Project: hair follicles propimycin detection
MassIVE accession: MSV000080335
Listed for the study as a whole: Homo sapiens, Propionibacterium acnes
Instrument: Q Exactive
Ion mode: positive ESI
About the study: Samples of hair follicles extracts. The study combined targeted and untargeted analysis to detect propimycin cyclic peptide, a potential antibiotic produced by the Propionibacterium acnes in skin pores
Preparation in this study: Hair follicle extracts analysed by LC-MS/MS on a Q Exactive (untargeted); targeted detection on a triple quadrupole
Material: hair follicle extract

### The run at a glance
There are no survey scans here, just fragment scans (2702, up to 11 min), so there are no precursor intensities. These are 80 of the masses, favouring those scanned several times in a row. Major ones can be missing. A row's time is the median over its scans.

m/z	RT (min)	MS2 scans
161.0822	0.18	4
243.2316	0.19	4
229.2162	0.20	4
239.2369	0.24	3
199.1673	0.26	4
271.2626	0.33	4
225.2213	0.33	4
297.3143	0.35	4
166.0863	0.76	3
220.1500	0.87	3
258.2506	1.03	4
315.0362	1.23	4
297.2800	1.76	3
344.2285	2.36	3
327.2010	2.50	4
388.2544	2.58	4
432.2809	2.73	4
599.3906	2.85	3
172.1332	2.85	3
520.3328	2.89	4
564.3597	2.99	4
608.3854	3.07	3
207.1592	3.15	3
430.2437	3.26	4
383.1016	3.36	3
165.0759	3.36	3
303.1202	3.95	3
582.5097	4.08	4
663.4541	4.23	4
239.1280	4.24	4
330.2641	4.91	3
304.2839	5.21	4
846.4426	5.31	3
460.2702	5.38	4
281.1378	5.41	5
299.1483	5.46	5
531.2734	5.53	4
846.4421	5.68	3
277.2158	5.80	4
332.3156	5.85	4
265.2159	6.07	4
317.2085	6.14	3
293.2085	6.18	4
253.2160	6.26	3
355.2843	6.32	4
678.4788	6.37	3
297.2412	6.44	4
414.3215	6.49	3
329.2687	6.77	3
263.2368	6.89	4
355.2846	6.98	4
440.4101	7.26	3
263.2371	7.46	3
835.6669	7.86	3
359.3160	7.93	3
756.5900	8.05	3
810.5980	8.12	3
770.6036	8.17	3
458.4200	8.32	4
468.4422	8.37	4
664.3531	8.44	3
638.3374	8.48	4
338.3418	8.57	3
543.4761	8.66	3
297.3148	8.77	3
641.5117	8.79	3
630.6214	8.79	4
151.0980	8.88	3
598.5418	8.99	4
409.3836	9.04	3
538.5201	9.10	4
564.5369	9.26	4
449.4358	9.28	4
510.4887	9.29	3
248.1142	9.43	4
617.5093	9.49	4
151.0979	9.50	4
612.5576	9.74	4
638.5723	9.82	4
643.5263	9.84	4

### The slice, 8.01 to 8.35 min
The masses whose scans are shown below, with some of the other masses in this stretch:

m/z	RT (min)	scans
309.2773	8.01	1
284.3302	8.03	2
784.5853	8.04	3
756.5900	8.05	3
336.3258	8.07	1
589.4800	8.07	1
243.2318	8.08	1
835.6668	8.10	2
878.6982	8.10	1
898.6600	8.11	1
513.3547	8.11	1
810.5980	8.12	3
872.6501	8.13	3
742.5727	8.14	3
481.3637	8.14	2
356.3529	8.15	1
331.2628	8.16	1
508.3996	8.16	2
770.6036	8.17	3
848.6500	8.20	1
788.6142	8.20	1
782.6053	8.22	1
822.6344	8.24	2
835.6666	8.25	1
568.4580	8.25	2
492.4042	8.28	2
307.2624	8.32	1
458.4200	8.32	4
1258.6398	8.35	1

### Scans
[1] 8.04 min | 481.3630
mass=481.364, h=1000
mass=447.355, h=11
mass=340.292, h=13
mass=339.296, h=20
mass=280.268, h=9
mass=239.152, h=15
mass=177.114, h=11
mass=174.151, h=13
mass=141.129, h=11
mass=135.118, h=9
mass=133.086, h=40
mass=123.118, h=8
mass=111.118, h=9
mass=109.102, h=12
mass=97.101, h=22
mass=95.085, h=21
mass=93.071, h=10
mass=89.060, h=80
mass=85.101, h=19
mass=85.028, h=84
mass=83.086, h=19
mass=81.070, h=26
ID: Ion formula probably C30H50NaO3+. This ion alone may not settle the call. Estimated probability 0.61.
Fragment ions:
  m/z 81.070 C6H9+
  m/z 83.086 C6H11+
  m/z 85.028 C4H5O2+
  m/z 85.101 C6H13+
  m/z 93.071 C7H9+
  m/z 95.085 C7H11+
  m/z 97.101 C7H13+
  m/z 111.118 C8H15+
  m/z 481.364 precursor

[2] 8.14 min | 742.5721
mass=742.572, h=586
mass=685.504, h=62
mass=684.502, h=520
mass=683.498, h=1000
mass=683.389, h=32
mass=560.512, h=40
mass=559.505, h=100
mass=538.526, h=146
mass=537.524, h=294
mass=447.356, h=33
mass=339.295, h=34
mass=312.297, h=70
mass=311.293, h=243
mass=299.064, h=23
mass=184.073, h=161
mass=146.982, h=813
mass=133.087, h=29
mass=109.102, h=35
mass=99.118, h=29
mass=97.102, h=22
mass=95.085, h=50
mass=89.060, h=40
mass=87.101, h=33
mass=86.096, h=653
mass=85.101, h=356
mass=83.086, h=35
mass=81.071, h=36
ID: Likely formula C40H82NO7P ([M+Na]+, ion C40H82NNaO7P+). Estimated probability 0.76. Class: Glycerophospholipids.
Fragment ions:
  m/z 85.101 C6H13+
  m/z 86.096 C5H12N+
  m/z 95.085 C7H11+
  m/z 146.982 C2H5NaO4P+
  m/z 311.293 C20H39O2+
  m/z 537.524 C35H69O3+
  m/z 559.505 C35H68NaO3+
  m/z 683.498 C37H73NaO7P+ loss of C3H9N
  m/z 742.572 precursor

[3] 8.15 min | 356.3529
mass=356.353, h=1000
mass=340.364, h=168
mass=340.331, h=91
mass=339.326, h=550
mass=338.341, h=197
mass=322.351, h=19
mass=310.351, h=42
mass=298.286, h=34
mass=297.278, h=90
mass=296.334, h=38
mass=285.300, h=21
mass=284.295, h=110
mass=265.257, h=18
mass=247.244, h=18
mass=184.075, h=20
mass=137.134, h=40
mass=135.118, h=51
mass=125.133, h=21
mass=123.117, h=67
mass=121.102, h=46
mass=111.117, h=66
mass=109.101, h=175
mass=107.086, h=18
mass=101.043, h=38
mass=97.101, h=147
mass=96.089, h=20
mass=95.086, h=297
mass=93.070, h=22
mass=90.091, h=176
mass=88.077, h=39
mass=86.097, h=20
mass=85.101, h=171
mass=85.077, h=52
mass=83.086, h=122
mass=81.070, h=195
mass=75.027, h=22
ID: [M+H]+ of C22H45NO2; probably Arachidoyl Ethanolamide, CCCCCCCCCCCCCCCCCCCC(=O)NCCO or a near isomer. Estimated probability 0.82.
Fragment ions:
  m/z 81.070 C6H9+
  m/z 83.086 C6H11+
  m/z 85.101 C6H13+
  m/z 88.077 C4H10NO+
  m/z 90.091 C4H12NO+
  m/z 95.086 C7H11+
  m/z 97.101 C7H13+
  m/z 109.101 C8H13+
  m/z 111.117 C8H15+
  m/z 284.295 C18H38NO+ loss of C4H8O
  m/z 297.278 C19H37O2+ loss of C3H9N
  m/z 338.341 C22H44NO+ loss of H2O
  m/z 339.326 C22H43O2+ loss of NH3
  m/z 356.353 precursor

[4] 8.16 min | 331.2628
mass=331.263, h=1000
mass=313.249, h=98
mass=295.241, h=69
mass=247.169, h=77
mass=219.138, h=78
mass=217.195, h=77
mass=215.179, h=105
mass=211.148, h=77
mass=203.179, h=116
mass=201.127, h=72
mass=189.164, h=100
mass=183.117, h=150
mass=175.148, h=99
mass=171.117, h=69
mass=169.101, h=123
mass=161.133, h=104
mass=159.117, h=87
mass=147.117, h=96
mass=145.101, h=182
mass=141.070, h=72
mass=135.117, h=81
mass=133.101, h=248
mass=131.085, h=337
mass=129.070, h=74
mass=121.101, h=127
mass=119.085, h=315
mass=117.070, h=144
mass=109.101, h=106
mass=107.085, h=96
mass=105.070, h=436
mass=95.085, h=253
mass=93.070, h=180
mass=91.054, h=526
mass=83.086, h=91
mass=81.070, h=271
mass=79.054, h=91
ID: Likely formula C22H34O2 ([M+H]+, ion C22H35O2+). Estimated probability 0.81. Class: Fatty Acyls.
Fragment ions:
  m/z 79.054 C6H7+
  m/z 81.070 C6H9+
  m/z 83.086 C6H11+
  m/z 91.054 C7H7+
  m/z 93.070 C7H9+
  m/z 95.085 C7H11+
  m/z 105.070 C8H9+
  m/z 107.085 C8H11+
  m/z 109.101 C8H13+
  m/z 117.070 C9H9+
  m/z 119.085 C9H11+
  m/z 129.070 C10H9+
  m/z 131.085 C10H11+
  m/z 133.101 C10H13+
  m/z 141.070 C11H9+
  m/z 145.101 C11H13+
  m/z 147.117 C11H15+
  m/z 159.117 C12H15+
  m/z 161.133 C12H17+
  m/z 169.101 C13H13+
  m/z 171.117 C13H15+
  m/z 175.148 C13H19+
  m/z 189.164 C14H21+
  m/z 201.127 C14H17O+
  m/z 203.179 C15H23+
  m/z 215.179 C16H23+
  m/z 217.195 C16H25+
  m/z 219.138 C14H19O2+
  m/z 247.169 C16H23O2+ loss of C6H12
  m/z 295.241 C22H31+ loss of 2 H2O
  m/z 331.263 precursor

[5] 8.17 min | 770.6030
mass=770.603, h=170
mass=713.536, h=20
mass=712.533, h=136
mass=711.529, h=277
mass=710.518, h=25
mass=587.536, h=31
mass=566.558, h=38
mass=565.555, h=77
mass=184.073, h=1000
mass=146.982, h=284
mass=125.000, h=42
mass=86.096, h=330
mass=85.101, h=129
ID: Neutral losses: C3H9N to 711.529. By mass alone: 86.096 C5H12N+, 85.101 C6H13+.

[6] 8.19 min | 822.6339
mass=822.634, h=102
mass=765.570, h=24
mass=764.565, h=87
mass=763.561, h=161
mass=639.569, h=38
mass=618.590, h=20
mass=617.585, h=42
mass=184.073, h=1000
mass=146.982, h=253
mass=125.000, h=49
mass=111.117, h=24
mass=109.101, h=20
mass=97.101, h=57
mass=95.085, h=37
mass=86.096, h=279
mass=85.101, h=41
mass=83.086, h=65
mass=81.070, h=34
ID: Probably PC O-40:5, C48H88NO7P, as [M+H]+. Estimated probability 0.84.
Fragment ions:
  m/z 83.086 C6H11+
  m/z 85.101 C6H13+
  m/z 86.096 C5H12N+
  m/z 97.101 C7H13+
  m/z 125.000 C2H6O4P+
  m/z 184.073 C5H15NO4P+
  m/z 617.585 C41H77O3+
  m/z 763.561 C45H80O7P+ loss of C3H9N
  m/z 822.634 precursor

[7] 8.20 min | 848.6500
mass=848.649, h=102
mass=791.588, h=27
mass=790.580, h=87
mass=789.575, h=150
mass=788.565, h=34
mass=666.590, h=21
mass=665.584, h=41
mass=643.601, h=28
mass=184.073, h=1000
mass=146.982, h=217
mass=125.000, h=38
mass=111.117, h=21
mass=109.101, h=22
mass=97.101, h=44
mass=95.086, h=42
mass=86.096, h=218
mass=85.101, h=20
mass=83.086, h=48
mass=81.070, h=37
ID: Likely formula C50H90NO7P ([M+H]+, ion C50H91NO7P+). This scan alone may not settle the call. Estimated probability 0.78.
Fragment ions:
  m/z 83.086 C6H11+
  m/z 86.096 C5H12N+
  m/z 95.086 C7H11+
  m/z 97.101 C7H13+
  m/z 184.073 C5H15NO4P+
  m/z 789.575 C47H82O7P+ loss of C3H9N
  m/z 848.649 precursor

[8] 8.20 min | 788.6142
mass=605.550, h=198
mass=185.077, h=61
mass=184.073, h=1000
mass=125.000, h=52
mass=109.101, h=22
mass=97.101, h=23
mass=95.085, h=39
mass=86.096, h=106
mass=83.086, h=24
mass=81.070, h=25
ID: Level 3: PC 36:1 | C44H86NO8P | [M+H]+. Only the total of carbons and double bonds is known.
Fragment ions:
  m/z 86.096 C5H12N+
  m/z 125.000 C2H6O4P+
  m/z 184.073 C5H15NO4P+
  m/z 605.550 C39H73O4+

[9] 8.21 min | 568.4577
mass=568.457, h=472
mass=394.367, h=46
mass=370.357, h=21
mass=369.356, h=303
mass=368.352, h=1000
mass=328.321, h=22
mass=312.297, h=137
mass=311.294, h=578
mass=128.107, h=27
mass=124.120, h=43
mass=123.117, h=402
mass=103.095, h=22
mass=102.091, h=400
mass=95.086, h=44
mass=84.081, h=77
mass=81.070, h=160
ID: Likely formula C33H61NO6 ([M+H]+, ion C33H62NO6+). Estimated probability 0.96. Class: Fatty Acyls.
Chance of each structure for C33H61NO6 [M+H]+:
  CCCCCCCCCCCCCCCCCC(=O)OCCN1C(C)(C)CC(OC(=O)CCC(=O)O)CC1(C)C (in silico) (0.22)
  not listed (0.78)
Fragment ions:
  m/z 81.070 C6H9+
  m/z 84.081 C5H10N+
  m/z 95.086 C7H11+
  m/z 102.091 C5H12NO+
  m/z 311.294 C20H39O2+
  m/z 368.352 C23H46NO2+
  m/z 394.367 C25H48NO2+
  m/z 568.457 precursor

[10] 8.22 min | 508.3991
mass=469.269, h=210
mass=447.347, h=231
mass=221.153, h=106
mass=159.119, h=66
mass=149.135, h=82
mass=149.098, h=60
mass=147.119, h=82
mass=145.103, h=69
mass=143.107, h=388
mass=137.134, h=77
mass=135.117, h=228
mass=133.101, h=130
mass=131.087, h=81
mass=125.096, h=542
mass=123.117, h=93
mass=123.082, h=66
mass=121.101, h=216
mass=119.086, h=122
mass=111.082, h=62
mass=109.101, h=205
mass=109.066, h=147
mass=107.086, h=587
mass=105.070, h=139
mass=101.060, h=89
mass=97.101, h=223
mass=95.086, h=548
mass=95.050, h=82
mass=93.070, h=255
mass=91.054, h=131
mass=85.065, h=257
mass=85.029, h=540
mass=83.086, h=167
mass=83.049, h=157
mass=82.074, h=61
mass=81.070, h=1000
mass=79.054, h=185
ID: Likely formula C30H50O5 ([M+NH4]+, ion C30H54NO5+). Estimated probability 0.71. Class: Prenol lipids.
Fragment ions:
  m/z 79.054 C6H7+
  m/z 81.070 C6H9+
  m/z 83.049 C5H7O+
  m/z 83.086 C6H11+
  m/z 85.029 C4H5O2+
  m/z 85.065 C5H9O+
  m/z 91.054 C7H7+
  m/z 93.070 C7H9+
  m/z 95.050 C6H7O+
  m/z 95.086 C7H11+
  m/z 97.101 C7H13+
  m/z 101.060 C5H9O2+
  m/z 105.070 C8H9+
  m/z 107.086 C8H11+
  m/z 109.101 C8H13+
  m/z 119.086 C9H11+
  m/z 125.096 C8H13O+
  m/z 133.101 C10H13+
  m/z 143.107 C8H15O2+
  m/z 221.153 C14H21O2+
  m/z 447.347 C28H47O4+ loss of C2H7NO

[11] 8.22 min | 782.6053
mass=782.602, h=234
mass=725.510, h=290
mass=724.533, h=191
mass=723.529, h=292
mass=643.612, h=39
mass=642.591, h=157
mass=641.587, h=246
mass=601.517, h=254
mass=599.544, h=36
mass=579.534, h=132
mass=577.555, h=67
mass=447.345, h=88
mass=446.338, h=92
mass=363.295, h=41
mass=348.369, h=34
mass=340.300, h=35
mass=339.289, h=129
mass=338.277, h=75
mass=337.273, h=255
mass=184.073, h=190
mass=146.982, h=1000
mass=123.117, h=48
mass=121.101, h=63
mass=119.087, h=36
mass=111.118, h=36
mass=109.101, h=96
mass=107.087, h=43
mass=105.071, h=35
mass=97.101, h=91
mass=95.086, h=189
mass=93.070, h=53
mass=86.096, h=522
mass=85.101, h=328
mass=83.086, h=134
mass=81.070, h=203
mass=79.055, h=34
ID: Ion formula C45H85NO7P+; adduct and structure open. Estimated probability 0.95. Class: Glycerophospholipids. This scan alone may not settle the call.
Fragment ions:
  m/z 81.070 C6H9+
  m/z 83.086 C6H11+
  m/z 85.101 C6H13+
  m/z 86.096 C5H12N+
  m/z 93.070 C7H9+
  m/z 95.086 C7H11+
  m/z 97.101 C7H13+
  m/z 107.087 C8H11+
  m/z 109.101 C8H13+
  m/z 184.073 C5H15NO4P+
  m/z 337.273 C21H37O3+
  m/z 339.289 C21H39O3+
  m/z 446.338 C24H49NO4P+
  m/z 447.345 C28H47O4+
  m/z 577.555 C38H73O3+
  m/z 579.534 C37H71O4+
  m/z 601.517 C39H69O4+
  m/z 641.587 C43H77O3+
  m/z 723.529 C42H76O7P+ loss of C3H9N
  m/z 782.602 precursor

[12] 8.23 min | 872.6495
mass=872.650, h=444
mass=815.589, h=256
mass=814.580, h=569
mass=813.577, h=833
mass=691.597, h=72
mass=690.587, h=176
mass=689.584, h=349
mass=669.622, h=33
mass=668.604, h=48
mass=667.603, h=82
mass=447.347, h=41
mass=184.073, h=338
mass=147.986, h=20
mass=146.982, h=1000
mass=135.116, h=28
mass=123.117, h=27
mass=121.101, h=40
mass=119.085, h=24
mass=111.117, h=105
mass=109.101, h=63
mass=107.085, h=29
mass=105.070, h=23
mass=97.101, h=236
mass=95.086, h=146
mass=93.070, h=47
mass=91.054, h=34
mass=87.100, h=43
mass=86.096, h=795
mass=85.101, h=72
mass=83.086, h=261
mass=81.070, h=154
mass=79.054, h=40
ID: Neutral losses: C3H9N to 813.577. By mass alone: 111.117 C8H15+, 109.101 C8H13+, 97.101 C7H13+, 95.086 C7H11+, 86.096 C5H12N+, 85.101 C6H13+, 83.086 C6H11+, 81.070 C6H9+.

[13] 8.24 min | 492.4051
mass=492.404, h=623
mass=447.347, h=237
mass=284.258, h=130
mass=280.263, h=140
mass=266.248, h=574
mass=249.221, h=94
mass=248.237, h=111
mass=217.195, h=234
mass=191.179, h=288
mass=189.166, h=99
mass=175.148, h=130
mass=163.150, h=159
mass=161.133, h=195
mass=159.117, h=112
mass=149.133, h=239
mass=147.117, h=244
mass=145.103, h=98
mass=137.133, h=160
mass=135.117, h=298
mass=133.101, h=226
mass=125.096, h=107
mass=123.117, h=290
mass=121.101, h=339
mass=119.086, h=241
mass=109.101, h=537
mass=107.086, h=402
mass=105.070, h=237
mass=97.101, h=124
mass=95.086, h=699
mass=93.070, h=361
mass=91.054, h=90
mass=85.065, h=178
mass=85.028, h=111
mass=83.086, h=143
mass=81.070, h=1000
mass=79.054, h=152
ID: Ion formula C30H54NO4+; adduct and structure open. Estimated probability 0.95. Class: Prenol lipids.
Fragment ions:
  m/z 79.054 C6H7+
  m/z 81.070 C6H9+
  m/z 83.086 C6H11+
  m/z 85.028 C4H5O2+
  m/z 85.065 C5H9O+
  m/z 91.054 C7H7+
  m/z 93.070 C7H9+
  m/z 95.086 C7H11+
  m/z 97.101 C7H13+
  m/z 105.070 C8H9+
  m/z 107.086 C8H11+
  m/z 109.101 C8H13+
  m/z 119.086 C9H11+
  m/z 125.096 C8H13O+
  m/z 133.101 C10H13+
  m/z 137.133 C10H17+
  m/z 147.117 C11H15+
  m/z 159.117 C12H15+
  m/z 161.133 C12H17+
  m/z 175.148 C13H19+
  m/z 191.179 C14H23+
  m/z 217.195 C16H25+
  m/z 248.237 C17H30N+
  m/z 249.221 C17H29O+
  m/z 266.248 C17H32NO+
  m/z 280.263 C18H34NO+
  m/z 284.258 C17H34NO2+
  m/z 447.347 C28H47O4+ loss of C2H7N
  m/z 492.404 precursor

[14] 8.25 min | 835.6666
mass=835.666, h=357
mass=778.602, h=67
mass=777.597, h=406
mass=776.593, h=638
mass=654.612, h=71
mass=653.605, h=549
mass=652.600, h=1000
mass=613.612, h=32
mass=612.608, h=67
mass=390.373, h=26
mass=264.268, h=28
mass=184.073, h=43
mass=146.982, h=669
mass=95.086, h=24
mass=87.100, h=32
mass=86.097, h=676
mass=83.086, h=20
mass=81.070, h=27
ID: Probably SM 42:2;O2, C47H93N2O6P, as [M+Na]+. Estimated probability 0.88.
Fragment ions:
  m/z 86.097 C5H12N+
  m/z 146.982 C2H5NaO4P+
  m/z 776.593 C44H84NNaO6P+ loss of C3H9N
  m/z 835.666 precursor

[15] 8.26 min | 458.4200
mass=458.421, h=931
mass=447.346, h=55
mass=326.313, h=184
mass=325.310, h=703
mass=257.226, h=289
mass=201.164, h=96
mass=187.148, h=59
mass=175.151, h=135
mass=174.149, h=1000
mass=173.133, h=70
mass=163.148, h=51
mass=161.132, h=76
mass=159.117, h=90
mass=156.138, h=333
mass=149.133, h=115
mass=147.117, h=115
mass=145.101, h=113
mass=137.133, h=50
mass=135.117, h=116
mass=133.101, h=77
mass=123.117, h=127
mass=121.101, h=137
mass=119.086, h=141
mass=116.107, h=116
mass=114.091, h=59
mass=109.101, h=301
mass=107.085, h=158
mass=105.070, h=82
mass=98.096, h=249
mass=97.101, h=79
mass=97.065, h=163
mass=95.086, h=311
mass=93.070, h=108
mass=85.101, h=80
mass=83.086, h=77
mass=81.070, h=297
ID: Ion formula probably C27H56NO4+. Estimated probability 0.70.
Fragment ions:
  m/z 81.070 C6H9+
  m/z 83.086 C6H11+
  m/z 85.101 C6H13+
  m/z 93.070 C7H9+
  m/z 95.086 C7H11+
  m/z 97.065 C6H9O+
  m/z 97.101 C7H13+
  m/z 98.096 C6H12N+
  m/z 105.070 C8H9+
  m/z 107.085 C8H11+
  m/z 109.101 C8H13+
  m/z 114.091 C6H12NO+
  m/z 116.107 C6H14NO+
  m/z 119.086 C9H11+
  m/z 133.101 C10H13+
  m/z 137.133 C10H17+
  m/z 145.101 C11H13+
  m/z 147.117 C11H15+
  m/z 156.138 C9H18NO+
  m/z 159.117 C12H15+
  m/z 161.132 C12H17+
  m/z 163.148 C12H19+
  m/z 173.133 C13H17+
  m/z 174.149 C9H20NO2+
  m/z 187.148 C14H19+
  m/z 201.164 C15H21+
  m/z 325.310 C21H41O2+
  m/z 458.421 precursor

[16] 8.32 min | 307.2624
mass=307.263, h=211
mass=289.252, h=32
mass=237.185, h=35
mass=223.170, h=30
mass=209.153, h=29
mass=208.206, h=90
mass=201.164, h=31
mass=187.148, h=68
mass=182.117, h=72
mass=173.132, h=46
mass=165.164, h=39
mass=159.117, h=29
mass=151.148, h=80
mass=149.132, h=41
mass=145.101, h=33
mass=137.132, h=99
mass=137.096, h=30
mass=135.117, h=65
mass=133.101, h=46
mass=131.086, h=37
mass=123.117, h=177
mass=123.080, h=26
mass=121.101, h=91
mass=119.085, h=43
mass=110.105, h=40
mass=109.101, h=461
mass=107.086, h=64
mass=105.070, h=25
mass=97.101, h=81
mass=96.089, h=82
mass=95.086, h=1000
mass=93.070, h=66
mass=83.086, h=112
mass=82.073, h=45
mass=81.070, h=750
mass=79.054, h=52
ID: Likely formula C20H34O2 ([M+H]+, ion C20H35O2+). Estimated probability 0.82.
Fragment ions:
  m/z 79.054 C6H7+
  m/z 81.070 C6H9+
  m/z 83.086 C6H11+
  m/z 93.070 C7H9+
  m/z 95.086 C7H11+
  m/z 97.101 C7H13+
  m/z 107.086 C8H11+
  m/z 109.101 C8H13+
  m/z 119.085 C9H11+
  m/z 133.101 C10H13+
  m/z 137.132 C10H17+
  m/z 151.148 C11H19+
  m/z 307.263 precursor

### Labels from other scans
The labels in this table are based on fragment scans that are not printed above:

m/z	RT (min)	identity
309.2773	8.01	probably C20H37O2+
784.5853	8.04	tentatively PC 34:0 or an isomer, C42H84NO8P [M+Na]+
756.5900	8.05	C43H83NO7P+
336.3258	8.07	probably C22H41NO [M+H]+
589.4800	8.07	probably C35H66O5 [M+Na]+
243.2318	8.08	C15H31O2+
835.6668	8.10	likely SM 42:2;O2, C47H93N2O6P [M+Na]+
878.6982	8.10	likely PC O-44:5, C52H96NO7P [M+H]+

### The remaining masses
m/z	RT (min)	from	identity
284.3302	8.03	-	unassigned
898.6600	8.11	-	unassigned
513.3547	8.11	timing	probably [M+Na]+ of the molecule that gives 508.3996 (C30H50O5)
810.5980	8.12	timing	probably [M+Na]+ of the molecule that gives 788.6142 (PC 36:1)
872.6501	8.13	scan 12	unassigned
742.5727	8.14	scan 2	probably C40H82NO7P [M+Na]+
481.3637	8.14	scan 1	tentatively C30H50NaO3+
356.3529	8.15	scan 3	likely Arachidoyl Ethanolamide or an isomer, C22H45NO2 [M+H]+
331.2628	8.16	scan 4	probably C22H34O2 [M+H]+
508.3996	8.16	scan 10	probably C30H50O5 [M+NH4]+
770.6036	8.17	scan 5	unassigned
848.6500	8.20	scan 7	probably C50H90NO7P [M+H]+
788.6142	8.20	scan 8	PC 36:1, C44H86NO8P [M+H]+
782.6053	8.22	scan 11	probably C45H85NO7P+
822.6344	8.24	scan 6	likely PC O-40:5, C48H88NO7P [M+H]+
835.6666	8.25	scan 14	likely SM 42:2;O2, C47H93N2O6P [M+Na]+
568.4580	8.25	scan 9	probably C33H61NO6 [M+H]+
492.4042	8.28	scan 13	C30H54NO4+
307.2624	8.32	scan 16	probably C20H34O2 [M+H]+
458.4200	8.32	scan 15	tentatively C27H56NO4+
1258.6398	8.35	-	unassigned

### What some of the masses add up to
- At 8.16 min, 2 masses probably come from one molecule, C30H50O5: 508.3996 [M+NH4]+ and 513.3547 [M+Na]+.
- At 8.20 min, 2 masses probably come from one molecule, PC 36:1 (C44H86NO8P): 788.6142 [M+H]+ and 810.5980 [M+Na]+.